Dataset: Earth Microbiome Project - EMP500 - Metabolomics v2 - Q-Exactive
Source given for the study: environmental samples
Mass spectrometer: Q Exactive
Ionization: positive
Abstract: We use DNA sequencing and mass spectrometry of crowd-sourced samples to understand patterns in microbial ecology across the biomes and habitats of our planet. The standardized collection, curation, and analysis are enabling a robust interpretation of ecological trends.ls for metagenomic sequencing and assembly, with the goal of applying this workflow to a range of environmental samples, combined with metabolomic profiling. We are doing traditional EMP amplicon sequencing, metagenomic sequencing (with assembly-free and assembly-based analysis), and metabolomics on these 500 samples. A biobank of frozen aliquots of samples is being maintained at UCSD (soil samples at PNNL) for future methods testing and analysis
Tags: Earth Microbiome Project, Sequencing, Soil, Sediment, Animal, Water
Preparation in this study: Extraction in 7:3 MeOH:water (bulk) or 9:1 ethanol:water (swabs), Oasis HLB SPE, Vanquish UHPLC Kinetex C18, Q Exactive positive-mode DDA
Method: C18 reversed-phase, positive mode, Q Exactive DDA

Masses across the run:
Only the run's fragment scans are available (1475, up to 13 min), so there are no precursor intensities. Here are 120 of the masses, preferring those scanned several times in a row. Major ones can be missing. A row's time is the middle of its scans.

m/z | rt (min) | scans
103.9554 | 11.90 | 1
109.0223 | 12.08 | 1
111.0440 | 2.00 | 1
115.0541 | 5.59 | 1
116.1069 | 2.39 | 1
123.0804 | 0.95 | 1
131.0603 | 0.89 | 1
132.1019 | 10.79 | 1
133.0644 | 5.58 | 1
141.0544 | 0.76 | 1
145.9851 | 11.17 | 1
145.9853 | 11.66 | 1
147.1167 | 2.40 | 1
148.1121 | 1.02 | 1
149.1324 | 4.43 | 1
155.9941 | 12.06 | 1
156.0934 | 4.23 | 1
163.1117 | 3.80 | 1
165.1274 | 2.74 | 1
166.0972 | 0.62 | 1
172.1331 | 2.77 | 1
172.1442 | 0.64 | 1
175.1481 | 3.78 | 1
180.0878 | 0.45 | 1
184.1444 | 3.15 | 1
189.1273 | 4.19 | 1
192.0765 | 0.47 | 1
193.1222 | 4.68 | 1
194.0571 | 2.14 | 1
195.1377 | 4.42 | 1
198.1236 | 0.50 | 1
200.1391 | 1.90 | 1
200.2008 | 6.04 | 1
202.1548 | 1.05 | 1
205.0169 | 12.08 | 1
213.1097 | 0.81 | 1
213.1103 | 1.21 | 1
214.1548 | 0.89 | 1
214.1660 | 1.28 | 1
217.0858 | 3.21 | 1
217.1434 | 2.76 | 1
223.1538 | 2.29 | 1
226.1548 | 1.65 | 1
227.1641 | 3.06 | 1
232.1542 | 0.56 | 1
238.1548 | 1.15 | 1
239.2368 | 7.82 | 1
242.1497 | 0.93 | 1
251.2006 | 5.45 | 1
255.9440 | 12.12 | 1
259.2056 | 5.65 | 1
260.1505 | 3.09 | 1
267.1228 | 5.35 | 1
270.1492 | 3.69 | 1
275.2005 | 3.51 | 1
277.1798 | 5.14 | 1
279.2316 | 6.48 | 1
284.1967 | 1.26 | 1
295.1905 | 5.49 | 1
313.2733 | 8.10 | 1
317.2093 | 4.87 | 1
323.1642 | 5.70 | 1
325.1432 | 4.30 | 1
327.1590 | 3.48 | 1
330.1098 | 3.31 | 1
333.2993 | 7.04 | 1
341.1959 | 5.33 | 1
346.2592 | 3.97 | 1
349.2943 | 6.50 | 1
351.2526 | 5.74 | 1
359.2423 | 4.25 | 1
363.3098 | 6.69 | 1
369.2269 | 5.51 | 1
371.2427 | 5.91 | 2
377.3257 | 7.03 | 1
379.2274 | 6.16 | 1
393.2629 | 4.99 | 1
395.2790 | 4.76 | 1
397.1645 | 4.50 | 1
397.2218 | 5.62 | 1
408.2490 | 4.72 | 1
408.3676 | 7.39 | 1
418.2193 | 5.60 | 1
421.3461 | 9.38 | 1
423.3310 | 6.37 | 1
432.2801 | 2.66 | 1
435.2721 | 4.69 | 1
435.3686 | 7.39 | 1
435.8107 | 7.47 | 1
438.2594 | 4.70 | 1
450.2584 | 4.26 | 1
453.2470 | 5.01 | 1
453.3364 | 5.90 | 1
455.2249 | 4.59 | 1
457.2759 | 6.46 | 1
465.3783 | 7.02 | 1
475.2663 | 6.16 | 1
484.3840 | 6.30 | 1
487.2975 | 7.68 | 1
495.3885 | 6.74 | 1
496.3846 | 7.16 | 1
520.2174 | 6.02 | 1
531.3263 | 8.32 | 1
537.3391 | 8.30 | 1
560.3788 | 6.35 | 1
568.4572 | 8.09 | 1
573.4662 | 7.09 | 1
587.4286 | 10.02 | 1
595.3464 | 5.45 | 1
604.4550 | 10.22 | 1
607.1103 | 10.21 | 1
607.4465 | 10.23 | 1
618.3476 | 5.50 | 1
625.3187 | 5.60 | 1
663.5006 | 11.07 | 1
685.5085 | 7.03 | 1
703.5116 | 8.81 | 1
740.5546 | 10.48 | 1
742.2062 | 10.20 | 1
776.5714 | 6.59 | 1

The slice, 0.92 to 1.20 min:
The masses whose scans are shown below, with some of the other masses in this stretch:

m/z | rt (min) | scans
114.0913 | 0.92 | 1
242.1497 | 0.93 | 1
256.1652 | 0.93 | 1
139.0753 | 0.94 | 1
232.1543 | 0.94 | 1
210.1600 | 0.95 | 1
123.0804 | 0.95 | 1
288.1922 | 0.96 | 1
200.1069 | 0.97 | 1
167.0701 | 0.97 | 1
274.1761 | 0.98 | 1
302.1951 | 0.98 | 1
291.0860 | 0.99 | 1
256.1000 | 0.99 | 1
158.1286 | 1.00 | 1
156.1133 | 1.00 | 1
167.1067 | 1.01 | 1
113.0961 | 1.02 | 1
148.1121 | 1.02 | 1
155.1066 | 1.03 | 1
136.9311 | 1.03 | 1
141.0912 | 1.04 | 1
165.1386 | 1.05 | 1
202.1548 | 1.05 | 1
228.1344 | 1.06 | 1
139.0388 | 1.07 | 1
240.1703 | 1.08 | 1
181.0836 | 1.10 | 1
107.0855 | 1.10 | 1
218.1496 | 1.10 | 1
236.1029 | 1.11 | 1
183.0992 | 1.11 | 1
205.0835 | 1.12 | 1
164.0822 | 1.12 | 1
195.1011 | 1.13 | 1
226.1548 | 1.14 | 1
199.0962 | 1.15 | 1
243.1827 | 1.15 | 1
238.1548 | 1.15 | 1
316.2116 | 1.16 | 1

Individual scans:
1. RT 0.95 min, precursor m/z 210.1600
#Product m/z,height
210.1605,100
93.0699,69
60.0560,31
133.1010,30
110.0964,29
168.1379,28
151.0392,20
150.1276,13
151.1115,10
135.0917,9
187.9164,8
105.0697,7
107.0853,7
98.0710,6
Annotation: Ion formula C11H20N3O+; adduct and structure open. Confidence 0.95.
Fragment ions:
93.0699 = C7H9+
98.0710 = C4H8N3+
105.0697 = C8H9+
107.0853 = C8H11+
110.0964 = C7H12N+
133.1010 = C10H13+ loss of CH7N3O
135.0917 = C8H11N2+ loss of C3H9NO
150.1276 = C10H16N+ loss of CH4N2O
151.1115 = C10H15O+ loss of CH5N3
168.1379 = C10H18NO+ loss of CH2N2
210.1605 = C11H20N3O+ (precursor)

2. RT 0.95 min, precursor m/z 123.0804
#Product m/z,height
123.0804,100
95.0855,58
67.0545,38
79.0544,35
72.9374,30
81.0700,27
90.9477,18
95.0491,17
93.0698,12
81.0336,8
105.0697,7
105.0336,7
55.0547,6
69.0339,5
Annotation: Ion formula C8H11O+; adduct and structure open. Confidence 1.00.
Fragment ions:
55.0547 = C4H7+ loss of C4H4O
67.0545 = C5H7+ loss of C3H4O
69.0339 = C4H5O+ loss of C4H6
79.0544 = C6H7+ loss of C2H4O
81.0336 = C5H5O+ loss of C3H6
81.0700 = C6H9+ loss of C2H2O
93.0698 = C7H9+ loss of CH2O
95.0491 = C6H7O+ loss of C2H4
95.0855 = C7H11+ loss of CO
105.0697 = C8H9+ loss of H2O
123.0804 = C8H11O+ (precursor)

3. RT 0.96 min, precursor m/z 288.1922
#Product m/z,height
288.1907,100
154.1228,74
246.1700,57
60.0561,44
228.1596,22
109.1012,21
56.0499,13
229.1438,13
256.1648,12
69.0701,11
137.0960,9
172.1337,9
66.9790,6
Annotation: Ion formula probably C13H26N3O4+. Confidence 0.70.
Fragment ions:
56.0499 = C3H6N+
69.0701 = C5H9+
109.1012 = C8H13+
137.0960 = C9H13O+
154.1228 = C9H16NO+
172.1337 = C9H18NO2+
228.1596 = C12H22NO3+ loss of CH4N2O
229.1438 = C12H21O4+ loss of CH5N3
246.1700 = C12H24NO4+ loss of CH2N2
256.1648 = C12H22N3O3+ loss of CH4O
288.1907 = C13H26N3O4+ (precursor)

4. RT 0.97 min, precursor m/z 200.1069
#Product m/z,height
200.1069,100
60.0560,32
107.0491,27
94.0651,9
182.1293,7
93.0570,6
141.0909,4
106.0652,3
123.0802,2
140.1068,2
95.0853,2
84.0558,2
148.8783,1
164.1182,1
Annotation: C13H14NO+; most likely C13H13NO as [M+H]+. No structure assigned. Confidence 0.99.
Candidates for C13H13NO [M+H]+, with the chance of each:
4-(2-pyridin-2-ylethyl)phenol, Oc1ccc(CCc2ccccn2)cc1, p=18%
none of these, p=82%
Fragment ions:
93.0570 = C6H7N+•
94.0651 = C6H8N+
95.0853 = C7H11+
106.0652 = C7H8N+ loss of C6H6O
107.0491 = C7H7O+ loss of C6H7N
123.0802 = C8H11O+ loss of C5H3N
200.1069 = C13H14NO+ (precursor)

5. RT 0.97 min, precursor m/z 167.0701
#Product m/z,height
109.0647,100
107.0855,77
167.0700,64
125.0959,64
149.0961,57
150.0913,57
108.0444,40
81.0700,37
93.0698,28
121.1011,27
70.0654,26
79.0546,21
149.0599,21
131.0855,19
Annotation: Mass differences fit H2O to 149.0599, C2H2O3 to 93.0698, C3H2O3 to 81.0700. Small ions: 109.0647 C7H9O+, 108.0444 C6H6NO+, 107.0855 C8H11+, 93.0698 C7H9+, 81.0700 C6H9+, 79.0546 C6H7+.

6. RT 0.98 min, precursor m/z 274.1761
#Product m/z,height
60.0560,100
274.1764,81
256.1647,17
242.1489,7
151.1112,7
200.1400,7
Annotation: Ion formula probably C12H24N3O4+. Confidence 0.62.
Candidates for C12H23N3O4 [M+H]+, with the chance of each:
3-[1-(diaminomethylideneamino)ethyl]nonanedioic acid, CC(N=C(N)N)C(CCCCCC(=O)O)CC(=O)O, p=14%
none of these, p=86%
Fragment ions:
151.1112 = C10H15O+
200.1400 = C9H18N3O2+ loss of C3H6O2
242.1489 = C11H20N3O3+ loss of CH4O
256.1647 = C12H22N3O3+ loss of H2O
274.1764 = C12H24N3O4+ (precursor)

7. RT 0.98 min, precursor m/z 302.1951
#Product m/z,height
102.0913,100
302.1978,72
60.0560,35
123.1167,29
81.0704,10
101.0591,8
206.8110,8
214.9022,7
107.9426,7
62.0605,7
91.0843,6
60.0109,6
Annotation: C15H28NO5+; most likely C15H27NO5 as [M+H]+. No structure assigned. Confidence 0.82.
Candidates for C15H27NO5 [M+H]+, with the chance of each:
CC1(C)CC(OC(=O)CCC(=O)O)CC(C)(C)N1CCO, p=56%
none of these, p=44%
Fragment ions:
81.0704 = C6H9+
101.0591 = C5H9O2+
102.0913 = C5H12NO+
123.1167 = C9H15+
302.1978 = C15H28NO5+ (precursor)

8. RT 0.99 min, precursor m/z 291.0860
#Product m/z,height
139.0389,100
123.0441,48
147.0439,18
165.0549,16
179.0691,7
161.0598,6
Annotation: Putatively epicatechin (C15H14O6, [M+H]+): Oc1cc(O)c2c(c1)OC(c1ccc(O)c(O)c1)C(O)C2.
Fragment ions:
123.0441 = C7H7O2+
139.0389 = C7H7O3+
147.0439 = C9H7O2+
161.0598 = C10H9O2+
165.0549 = C9H9O3+

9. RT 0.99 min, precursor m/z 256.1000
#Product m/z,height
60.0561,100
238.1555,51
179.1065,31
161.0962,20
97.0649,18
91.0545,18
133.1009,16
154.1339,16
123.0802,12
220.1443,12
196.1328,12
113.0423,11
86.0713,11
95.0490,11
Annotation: Small ions: 133.1009 C10H13+, 123.0802 C8H11O+, 97.0649 C6H9O+, 95.0490 C6H7O+, 91.0545 C7H7+, 86.0713 C3H8N3+.

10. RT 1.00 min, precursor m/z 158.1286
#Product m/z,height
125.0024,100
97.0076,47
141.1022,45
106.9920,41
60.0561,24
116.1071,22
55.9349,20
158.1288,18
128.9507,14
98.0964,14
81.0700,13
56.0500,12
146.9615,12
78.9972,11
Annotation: Ion formula probably C7H16N3O+. Much of the strong signal is not assigned to this ion.

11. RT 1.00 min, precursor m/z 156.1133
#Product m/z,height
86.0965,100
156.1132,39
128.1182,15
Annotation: C7H14N3O+; most likely C7H13N3O as [M+H]+. No structure assigned. Confidence 0.98.
Candidates for C7H13N3O [M+H]+, with the chance of each:
2-amino-4-butyl-1,4-dihydroimidazol-5-one, CCCCC1N=C(N)NC1=O, p=15%
2-amino-4,4-diethyl-1H-imidazol-5-one, CCC1(CC)N=C(N)NC1=O, p=10%
2-amino-4-(2-methylpropyl)-1,4-dihydroimidazol-5-one, CC(C)CC1N=C(N)NC1=O, p=5%
none of these, p=70%
Fragment ions:
86.0965 = C5H12N+ loss of C2H2N2O
128.1182 = C6H14N3+ loss of CO
156.1132 = C7H14N3O+ (precursor)

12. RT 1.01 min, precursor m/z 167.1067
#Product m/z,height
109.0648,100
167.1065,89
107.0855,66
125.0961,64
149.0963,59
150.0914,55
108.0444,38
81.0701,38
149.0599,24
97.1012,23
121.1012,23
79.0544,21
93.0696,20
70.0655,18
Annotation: Precursor ion composition C10H15O2+; no structure assigned.
Fragment ions:
79.0544 = C6H7+ loss of C4H8O2
81.0701 = C6H9+ loss of C4H6O2
93.0696 = C7H9+ loss of C3H6O2
97.1012 = C7H13+ loss of C3H2O2
107.0855 = C8H11+ loss of C2H4O2
109.0648 = C7H9O+ loss of C3H6O
121.1012 = C9H13+ loss of CH2O2
125.0961 = C8H13O+ loss of C2H2O
149.0963 = C10H13O+ loss of H2O
167.1065 = C10H15O2+ (precursor)

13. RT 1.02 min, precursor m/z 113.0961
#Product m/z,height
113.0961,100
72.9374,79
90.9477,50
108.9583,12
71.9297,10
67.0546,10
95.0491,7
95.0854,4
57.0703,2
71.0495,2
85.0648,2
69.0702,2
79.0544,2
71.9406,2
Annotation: Ion formula probably C7H13O+. Much of the strong signal is not assigned to this ion.

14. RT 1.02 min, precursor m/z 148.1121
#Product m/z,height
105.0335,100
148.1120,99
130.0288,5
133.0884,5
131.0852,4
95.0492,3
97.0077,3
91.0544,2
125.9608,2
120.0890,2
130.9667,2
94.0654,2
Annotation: Ion formula probably C10H14N+. May be an in-source fragment. Much of the strong signal is not assigned to this ion.

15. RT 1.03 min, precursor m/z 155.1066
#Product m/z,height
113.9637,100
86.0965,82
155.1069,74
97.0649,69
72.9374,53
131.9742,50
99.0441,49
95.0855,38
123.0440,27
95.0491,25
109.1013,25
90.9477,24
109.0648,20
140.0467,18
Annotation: Mass differences fit CH2O2 to 109.1013, C2H6O to 109.0648, C4H8 to 99.0441, C2H4O2 to 95.0855. Small ions: 109.1013 C8H13+, 109.0648 C7H9O+, 99.0441 C5H7O2+, 97.0649 C6H9O+, 95.0855 C7H11+, 95.0491 C6H7O+, 86.0965 C5H12N+.

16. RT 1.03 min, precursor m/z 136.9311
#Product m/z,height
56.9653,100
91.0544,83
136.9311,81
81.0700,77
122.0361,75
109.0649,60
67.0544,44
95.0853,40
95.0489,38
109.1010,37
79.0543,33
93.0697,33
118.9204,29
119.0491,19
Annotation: Mass differences fit H2O to 118.9204, HPO3 to 56.9653.

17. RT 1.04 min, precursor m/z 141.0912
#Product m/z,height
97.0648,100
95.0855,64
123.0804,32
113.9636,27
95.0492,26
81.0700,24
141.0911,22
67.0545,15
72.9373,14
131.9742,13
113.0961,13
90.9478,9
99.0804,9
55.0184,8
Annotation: Ion formula C8H13O2+; adduct and structure open. Confidence 1.00.
Fragment ions:
55.0184 = C3H3O+ loss of C5H10O
67.0545 = C5H7+ loss of C3H6O2
81.0700 = C6H9+ loss of C2H4O2
95.0492 = C6H7O+ loss of C2H6O
95.0855 = C7H11+ loss of CH2O2
97.0648 = C6H9O+ loss of C2H4O
99.0804 = C6H11O+ loss of C2H2O
113.0961 = C7H13O+ loss of CO
123.0804 = C8H11O+ loss of H2O
141.0911 = C8H13O2+ (precursor)

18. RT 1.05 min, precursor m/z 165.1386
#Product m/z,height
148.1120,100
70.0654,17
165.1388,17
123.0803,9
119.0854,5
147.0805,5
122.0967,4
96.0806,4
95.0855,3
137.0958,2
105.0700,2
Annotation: C10H17N2+; most likely C10H16N2 as [M+H]+. No structure assigned. Confidence 0.73.
Fragment ions:
70.0654 = C4H8N+ loss of C6H9N
96.0806 = C6H10N+ loss of C4H7N
119.0854 = C9H11+ loss of CH6N2
122.0967 = C8H12N+ loss of C2H5N
148.1120 = C10H14N+ loss of NH3
165.1388 = C10H17N2+ (precursor)

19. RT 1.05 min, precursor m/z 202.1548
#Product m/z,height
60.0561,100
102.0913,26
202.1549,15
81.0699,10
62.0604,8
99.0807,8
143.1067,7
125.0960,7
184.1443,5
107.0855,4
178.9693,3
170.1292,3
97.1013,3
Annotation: C9H20N3O2+; most likely C9H19N3O2 as [M+H]+. No structure assigned. Confidence 0.86.
Fragment ions:
81.0699 = C6H9+
99.0807 = C6H11O+
102.0913 = C5H12NO+
125.0960 = C8H13O+ loss of CH7N3O
143.1067 = C8H15O2+ loss of CH5N3
184.1443 = C9H18N3O+ loss of H2O
202.1549 = C9H20N3O2+ (precursor)

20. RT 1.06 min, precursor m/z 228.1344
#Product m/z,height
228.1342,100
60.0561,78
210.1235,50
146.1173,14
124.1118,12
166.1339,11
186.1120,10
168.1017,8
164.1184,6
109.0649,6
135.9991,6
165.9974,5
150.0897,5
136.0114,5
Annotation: Ion formula C10H18N3O3+; adduct and structure open. Confidence 0.99.
Fragment ions:
109.0649 = C7H9O+
124.1118 = C8H14N+
146.1173 = C7H16NO2+ loss of C3H2N2O
164.1184 = C9H14N3+ loss of CH2O2 + H2O
166.1339 = C9H16N3+ loss of CH2O3
168.1017 = C9H14NO2+ loss of CH4N2O
186.1120 = C9H16NO3+ loss of CH2N2
210.1235 = C10H16N3O2+ loss of H2O
228.1342 = C10H18N3O3+ (precursor)

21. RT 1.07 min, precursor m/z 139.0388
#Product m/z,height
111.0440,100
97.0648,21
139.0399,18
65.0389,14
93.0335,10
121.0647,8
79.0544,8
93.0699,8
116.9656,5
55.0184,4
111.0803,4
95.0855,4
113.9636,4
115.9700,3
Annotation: C7H7O3+; most likely C7H6O3 as [M+H]+. No structure assigned. Confidence 0.85.
Candidates for C7H6O3 [M+H]+, with the chance of each:
3,4-Dihydroxybenzaldehyde, O=Cc1ccc(O)c(O)c1, p=38%
2,5-Dihydroxybenzaldehyde, O=Cc1cc(O)ccc1O, p=11%
2,3-Dihydroxybenzaldehyde, O=Cc1cccc(O)c1O, p=10%
3,5-Dihydroxybenzaldehyde, O=Cc1cc(O)cc(O)c1, p=4%
none of these, p=37%
Fragment ions:
55.0184 = C3H3O+ loss of C4H4O2
65.0389 = C5H5+ loss of C2H2O3
93.0335 = C6H5O+ loss of CH2O2
111.0440 = C6H7O2+ loss of CO
139.0399 = C7H7O3+ (precursor)

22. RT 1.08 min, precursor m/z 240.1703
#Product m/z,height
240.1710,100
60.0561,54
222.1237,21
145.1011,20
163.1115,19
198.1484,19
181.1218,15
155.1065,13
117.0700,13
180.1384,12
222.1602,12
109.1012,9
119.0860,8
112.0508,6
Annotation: Ion formula probably C12H22N3O2+. Confidence 0.70.
Fragment ions:
109.1012 = C8H13+
112.0508 = C4H6N3O+
117.0700 = C9H9+
119.0860 = C9H11+
145.1011 = C11H13+
155.1065 = C9H15O2+ loss of C3H7N3
163.1115 = C11H15O+ loss of CH7N3O
180.1384 = C11H18NO+ loss of CH4N2O
181.1218 = C11H17O2+ loss of CH5N3
198.1484 = C11H20NO2+ loss of CH2N2
222.1602 = C12H20N3O+ loss of H2O
240.1710 = C12H22N3O2+ (precursor)

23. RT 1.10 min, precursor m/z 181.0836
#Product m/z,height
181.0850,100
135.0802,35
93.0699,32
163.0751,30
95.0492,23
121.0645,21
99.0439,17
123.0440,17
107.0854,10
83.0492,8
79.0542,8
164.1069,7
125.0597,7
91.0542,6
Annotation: Small ions: 125.0597 C7H9O2+, 123.0440 C7H7O2+, 99.0439 C5H7O2+, 83.0492 C5H7O+.

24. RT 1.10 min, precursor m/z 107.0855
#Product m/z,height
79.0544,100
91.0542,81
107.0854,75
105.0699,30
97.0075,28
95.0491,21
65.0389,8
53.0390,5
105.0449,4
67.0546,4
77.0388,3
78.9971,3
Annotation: Ion formula C8H11+; adduct and structure open. Confidence 1.00.
Candidates for C8H12O [M+H-H2O]+, with the chance of each:
2,5-dimethylcyclohexa-2,4-dien-1-ol, CC1=CC=C(C)C(O)C1, p=7%
1,5-dimethylcyclohexa-2,4-dien-1-ol, CC1=CC=CC(C)(O)C1, p=6%
1,4-dimethylcyclohexa-2,4-dien-1-ol, CC1=CCC(C)(O)C=C1, p=5%
none of these, p=82%
Fragment ions:
53.0390 = C4H5+ loss of C4H6
65.0389 = C5H5+ loss of C3H6
79.0544 = C6H7+ loss of C2H4
91.0542 = C7H7+ loss of CH4
107.0854 = C8H11+ (precursor)

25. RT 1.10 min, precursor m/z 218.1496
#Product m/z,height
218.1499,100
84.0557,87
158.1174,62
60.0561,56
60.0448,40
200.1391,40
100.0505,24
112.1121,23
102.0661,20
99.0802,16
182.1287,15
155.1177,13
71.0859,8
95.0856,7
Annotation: Ion formula C9H20N3O3+; adduct and structure open. Confidence 1.00. Likely class: Carboxylic acids and derivatives.
Fragment ions:
60.0448 = C2H6NO+
71.0859 = C5H11+
84.0557 = C3H6N3+
95.0856 = C7H11+
99.0802 = C6H11O+
100.0505 = C3H6N3O+
102.0661 = C3H8N3O+
112.1121 = C7H14N+
155.1177 = C8H15N2O+ loss of CH5NO2
158.1174 = C8H16NO2+ loss of CH4N2O
182.1287 = C9H16N3O+ loss of 2 H2O
200.1391 = C9H18N3O2+ loss of H2O
218.1499 = C9H20N3O3+ (precursor)

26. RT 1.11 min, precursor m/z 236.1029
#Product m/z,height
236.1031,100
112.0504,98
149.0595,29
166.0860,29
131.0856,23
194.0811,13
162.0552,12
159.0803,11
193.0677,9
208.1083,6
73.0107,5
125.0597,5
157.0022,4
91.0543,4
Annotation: C11H14N3O3+; most likely C11H13N3O3 as [M+H]+. No structure assigned. Confidence 0.95.
Fragment ions:
91.0543 = C7H7+
112.0504 = C4H6N3O+
125.0597 = C7H9O2+
131.0856 = C10H11+
149.0595 = C9H9O2+ loss of C2H5N3O
162.0552 = C9H8NO2+ loss of C2H6N2O
166.0860 = C9H12NO2+ loss of C2H2N2O
194.0811 = C10H12NO3+ loss of CH2N2
208.1083 = C10H14N3O2+ loss of CO
236.1031 = C11H14N3O3+ (precursor)

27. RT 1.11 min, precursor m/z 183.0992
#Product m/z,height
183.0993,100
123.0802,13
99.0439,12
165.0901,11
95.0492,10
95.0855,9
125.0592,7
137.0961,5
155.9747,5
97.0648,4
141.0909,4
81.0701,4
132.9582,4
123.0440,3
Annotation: Ion formula probably C8H16NaO3+. Another ion of the same compound would help confirm this. Confidence 0.54.
Fragment ions:
81.0701 = C6H9+
95.0492 = C6H7O+
95.0855 = C7H11+
97.0648 = C6H9O+
99.0439 = C5H7O2+
123.0802 = C8H11O+
141.0909 = C8H13O2+
183.0993 = C8H16NaO3+ (precursor)

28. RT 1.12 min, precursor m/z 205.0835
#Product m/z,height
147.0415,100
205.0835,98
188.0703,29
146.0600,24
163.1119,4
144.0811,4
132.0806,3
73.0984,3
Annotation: Ion formula probably C10H14NaO3+. This scan alone may not settle the call. Confidence 0.79.
Fragment ions:
147.0415 = C7H8NaO2+ loss of C3H6O
205.0835 = C10H14NaO3+ (precursor)

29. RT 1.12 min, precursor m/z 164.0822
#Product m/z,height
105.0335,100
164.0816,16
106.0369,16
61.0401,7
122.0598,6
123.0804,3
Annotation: C8H10N3O+; most likely C8H9N3O as [M+H]+. No structure assigned. Confidence 0.97.
Candidates for C8H9N3O [M+H]+, with the chance of each:
N-(diaminomethylidene)benzamide, NC(N)=NC(=O)c1ccccc1, p=48%
none of these, p=52%
Fragment ions:
105.0335 = C7H5O+ loss of CH5N3
122.0598 = C7H8NO+ loss of CH2N2
164.0816 = C8H10N3O+ (precursor)

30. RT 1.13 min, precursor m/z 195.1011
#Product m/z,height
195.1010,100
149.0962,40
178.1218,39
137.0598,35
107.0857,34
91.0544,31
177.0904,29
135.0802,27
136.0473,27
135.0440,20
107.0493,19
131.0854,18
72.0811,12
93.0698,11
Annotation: C11H15O3+; most likely C11H14O3 as [M+H]+. No structure assigned. Confidence 0.83.
Candidates for C11H14O3 [M+H]+, with the chance of each:
Galiellalactone, CC1C=C2C(=O)OC3CCC(C1)C23O, p=18%
Dehydrololiolide, (R)-, CC1(C)CC(=O)CC2(C)OC(=O)C=C12, p=6%
4a,5-dimethyl-4,5,6,7-tetrahydroisochromene-1,3-dione, CC1CCC=C2C(=O)OC(=O)CC21C, p=4%
8-methyl-2-oxatricyclo[6.3.0.01,5]undecane-3,9-dione, CC12CCC3CC(=O)OC31CCC2=O, p=3%
none of these, p=69%
Fragment ions:
91.0544 = C7H7+
93.0698 = C7H9+
107.0493 = C7H7O+ loss of C4H8O2
107.0857 = C8H11+ loss of C3H4O3
131.0854 = C10H11+ loss of CH2O2 + H2O
135.0440 = C8H7O2+ loss of C3H8O
135.0802 = C9H11O+ loss of C2H4O2
137.0598 = C8H9O2+ loss of C3H6O
149.0962 = C10H13O+ loss of CH2O2
177.0904 = C11H13O2+ loss of H2O
195.1010 = C11H15O3+ (precursor)

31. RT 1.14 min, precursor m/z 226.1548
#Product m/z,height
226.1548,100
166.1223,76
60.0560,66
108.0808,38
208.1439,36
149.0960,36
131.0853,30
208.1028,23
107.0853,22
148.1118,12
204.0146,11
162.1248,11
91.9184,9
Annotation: C11H20N3O2+; most likely C11H19N3O2 as [M+H]+. No structure assigned. Confidence 0.84.
Fragment ions:
107.0853 = C8H11+
108.0808 = C7H10N+
131.0853 = C10H11+
148.1118 = C10H14N+ loss of CH6N2O2
149.0960 = C10H13O+ loss of CH7N3O
166.1223 = C10H16NO+ loss of CH4N2O
208.1439 = C11H18N3O+ loss of H2O
226.1548 = C11H20N3O2+ (precursor)

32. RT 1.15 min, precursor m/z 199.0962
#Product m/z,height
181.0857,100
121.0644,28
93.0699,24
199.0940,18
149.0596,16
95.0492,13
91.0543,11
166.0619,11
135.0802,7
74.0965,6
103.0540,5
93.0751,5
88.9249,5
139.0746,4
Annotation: C10H15O4+; most likely C10H14O4 as [M+H]+. No structure assigned. Confidence 0.99.
Fragment ions:
91.0543 = C7H7+
93.0699 = C7H9+
95.0492 = C6H7O+
103.0540 = C8H7+
121.0644 = C8H9O+ loss of C2H6O3
135.0802 = C9H11O+ loss of CH2O2 + H2O
139.0746 = C8H11O2+ loss of C2H4O2
149.0596 = C9H9O2+
166.0619 = C9H10O3+•
181.0857 = C10H13O3+ loss of H2O
199.0940 = C10H15O4+ (precursor)

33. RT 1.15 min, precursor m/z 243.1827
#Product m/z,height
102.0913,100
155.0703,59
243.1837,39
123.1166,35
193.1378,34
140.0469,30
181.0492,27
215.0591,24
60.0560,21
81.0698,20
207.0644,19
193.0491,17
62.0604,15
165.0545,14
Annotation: Small ions: 123.1166 C9H15+, 102.0913 C5H12NO+, 81.0698 C6H9+, 62.0604 C2H8NO+.

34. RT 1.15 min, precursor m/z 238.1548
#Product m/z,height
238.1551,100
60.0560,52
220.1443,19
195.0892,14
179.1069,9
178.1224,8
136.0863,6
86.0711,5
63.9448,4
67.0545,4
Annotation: Ion formula probably C12H20N3O2+. Confidence 0.84.
Fragment ions:
67.0545 = C5H7+
86.0711 = C3H8N3+
136.0863 = C7H10N3+
178.1224 = C11H16NO+ loss of CH4N2O
179.1069 = C11H15O2+ loss of CH5N3
220.1443 = C12H18N3O+ loss of H2O
238.1551 = C12H20N3O2+ (precursor)

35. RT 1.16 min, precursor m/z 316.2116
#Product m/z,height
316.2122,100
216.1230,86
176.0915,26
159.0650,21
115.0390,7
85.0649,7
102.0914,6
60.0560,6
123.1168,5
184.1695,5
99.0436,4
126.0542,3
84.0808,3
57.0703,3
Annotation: [M+H]+ of C16H29NO5; best candidate, uncertain: COC(=O)CCC(=O)OCCN1C(C)(C)CC(O)CC1(C)C. Confidence 0.65.
Candidates for C16H29NO5 [M+H]+, with the chance of each:
COC(=O)CCC(=O)OCCN1C(C)(C)CC(O)CC1(C)C, p=65%
C=C(CC(=O)OC)OOCCN1C(C)(C)CC(O)CC1(C)C, p=6%
COC(=O)CCC(=O)OCCN1C(C)(C)CCC(O)C1(C)C, p=3%
none of these, p=26%
Fragment ions:
85.0649 = C5H9O+
99.0436 = C5H7O2+
102.0914 = C5H12NO+
115.0390 = C5H7O3+
123.1168 = C9H15+
159.0650 = C7H11O4+
176.0915 = C7H14NO4+
184.1695 = C11H22NO+
216.1230 = C10H18NO4+
316.2122 = C16H30NO5+ (precursor)

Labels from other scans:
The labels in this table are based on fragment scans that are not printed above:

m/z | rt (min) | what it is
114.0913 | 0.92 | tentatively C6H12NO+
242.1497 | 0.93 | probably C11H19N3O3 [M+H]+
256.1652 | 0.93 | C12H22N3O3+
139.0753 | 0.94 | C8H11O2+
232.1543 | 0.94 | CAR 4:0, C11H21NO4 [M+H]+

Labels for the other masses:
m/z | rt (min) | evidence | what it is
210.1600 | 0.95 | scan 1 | C11H20N3O+
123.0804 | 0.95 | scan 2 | C8H11O+
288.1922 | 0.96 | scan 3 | tentatively C13H26N3O4+
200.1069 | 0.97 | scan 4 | probably C13H13NO [M+H]+
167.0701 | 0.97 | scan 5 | not assigned
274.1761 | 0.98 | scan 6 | tentatively C12H24N3O4+
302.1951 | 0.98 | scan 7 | probably C15H27NO5 [M+H]+
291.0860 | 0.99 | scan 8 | putatively epicatechin, C15H14O6 [M+H]+
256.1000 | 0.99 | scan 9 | not assigned
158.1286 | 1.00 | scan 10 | tentatively C7H16N3O+ (the spectrum may be mixed)
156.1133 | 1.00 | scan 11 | probably C7H13N3O [M+H]+
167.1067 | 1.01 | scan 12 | C10H15O2+
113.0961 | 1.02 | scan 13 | tentatively C7H13O+ (the spectrum may be mixed)
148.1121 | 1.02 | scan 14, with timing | probably [M+H-NH3]+ of the molecule that gives 165.1386 (C10H16N2)
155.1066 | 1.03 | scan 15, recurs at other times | not assigned (perhaps background, or a peak's tail)
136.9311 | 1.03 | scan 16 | not assigned
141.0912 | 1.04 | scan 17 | C8H13O2+
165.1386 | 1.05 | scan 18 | probably C10H16N2 [M+H]+
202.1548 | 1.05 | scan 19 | probably C9H19N3O2 [M+H]+
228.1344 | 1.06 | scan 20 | C10H18N3O3+
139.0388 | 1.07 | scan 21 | probably C7H6O3 [M+H]+
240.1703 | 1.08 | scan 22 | tentatively C12H22N3O2+
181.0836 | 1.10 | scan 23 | not assigned
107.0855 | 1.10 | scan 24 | C8H11+
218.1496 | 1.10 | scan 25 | C9H20N3O3+
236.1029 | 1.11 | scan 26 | probably C11H13N3O3 [M+H]+
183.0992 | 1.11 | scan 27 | tentatively C8H16NaO3+
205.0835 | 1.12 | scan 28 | tentatively C10H14NaO3+
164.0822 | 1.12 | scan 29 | probably C8H9N3O [M+H]+
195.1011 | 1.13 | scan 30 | probably C11H14O3 [M+H]+
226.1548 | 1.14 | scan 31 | probably C11H19N3O2 [M+H]+
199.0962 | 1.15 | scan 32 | probably C10H14O4 [M+H]+
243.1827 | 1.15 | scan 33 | not assigned
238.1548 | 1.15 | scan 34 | tentatively C12H20N3O2+
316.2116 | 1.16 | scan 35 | tentatively COC(=O)CCC(=O)OCCN1C(C)(C)CC(O)CC1(C)C, C16H29NO5 [M+H]+, usually a lab contaminant

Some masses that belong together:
- At 1.05 min, 2 masses probably come from one molecule, C10H16N2: 165.1386 [M+H]+ and 148.1121 [M+H-NH3]+.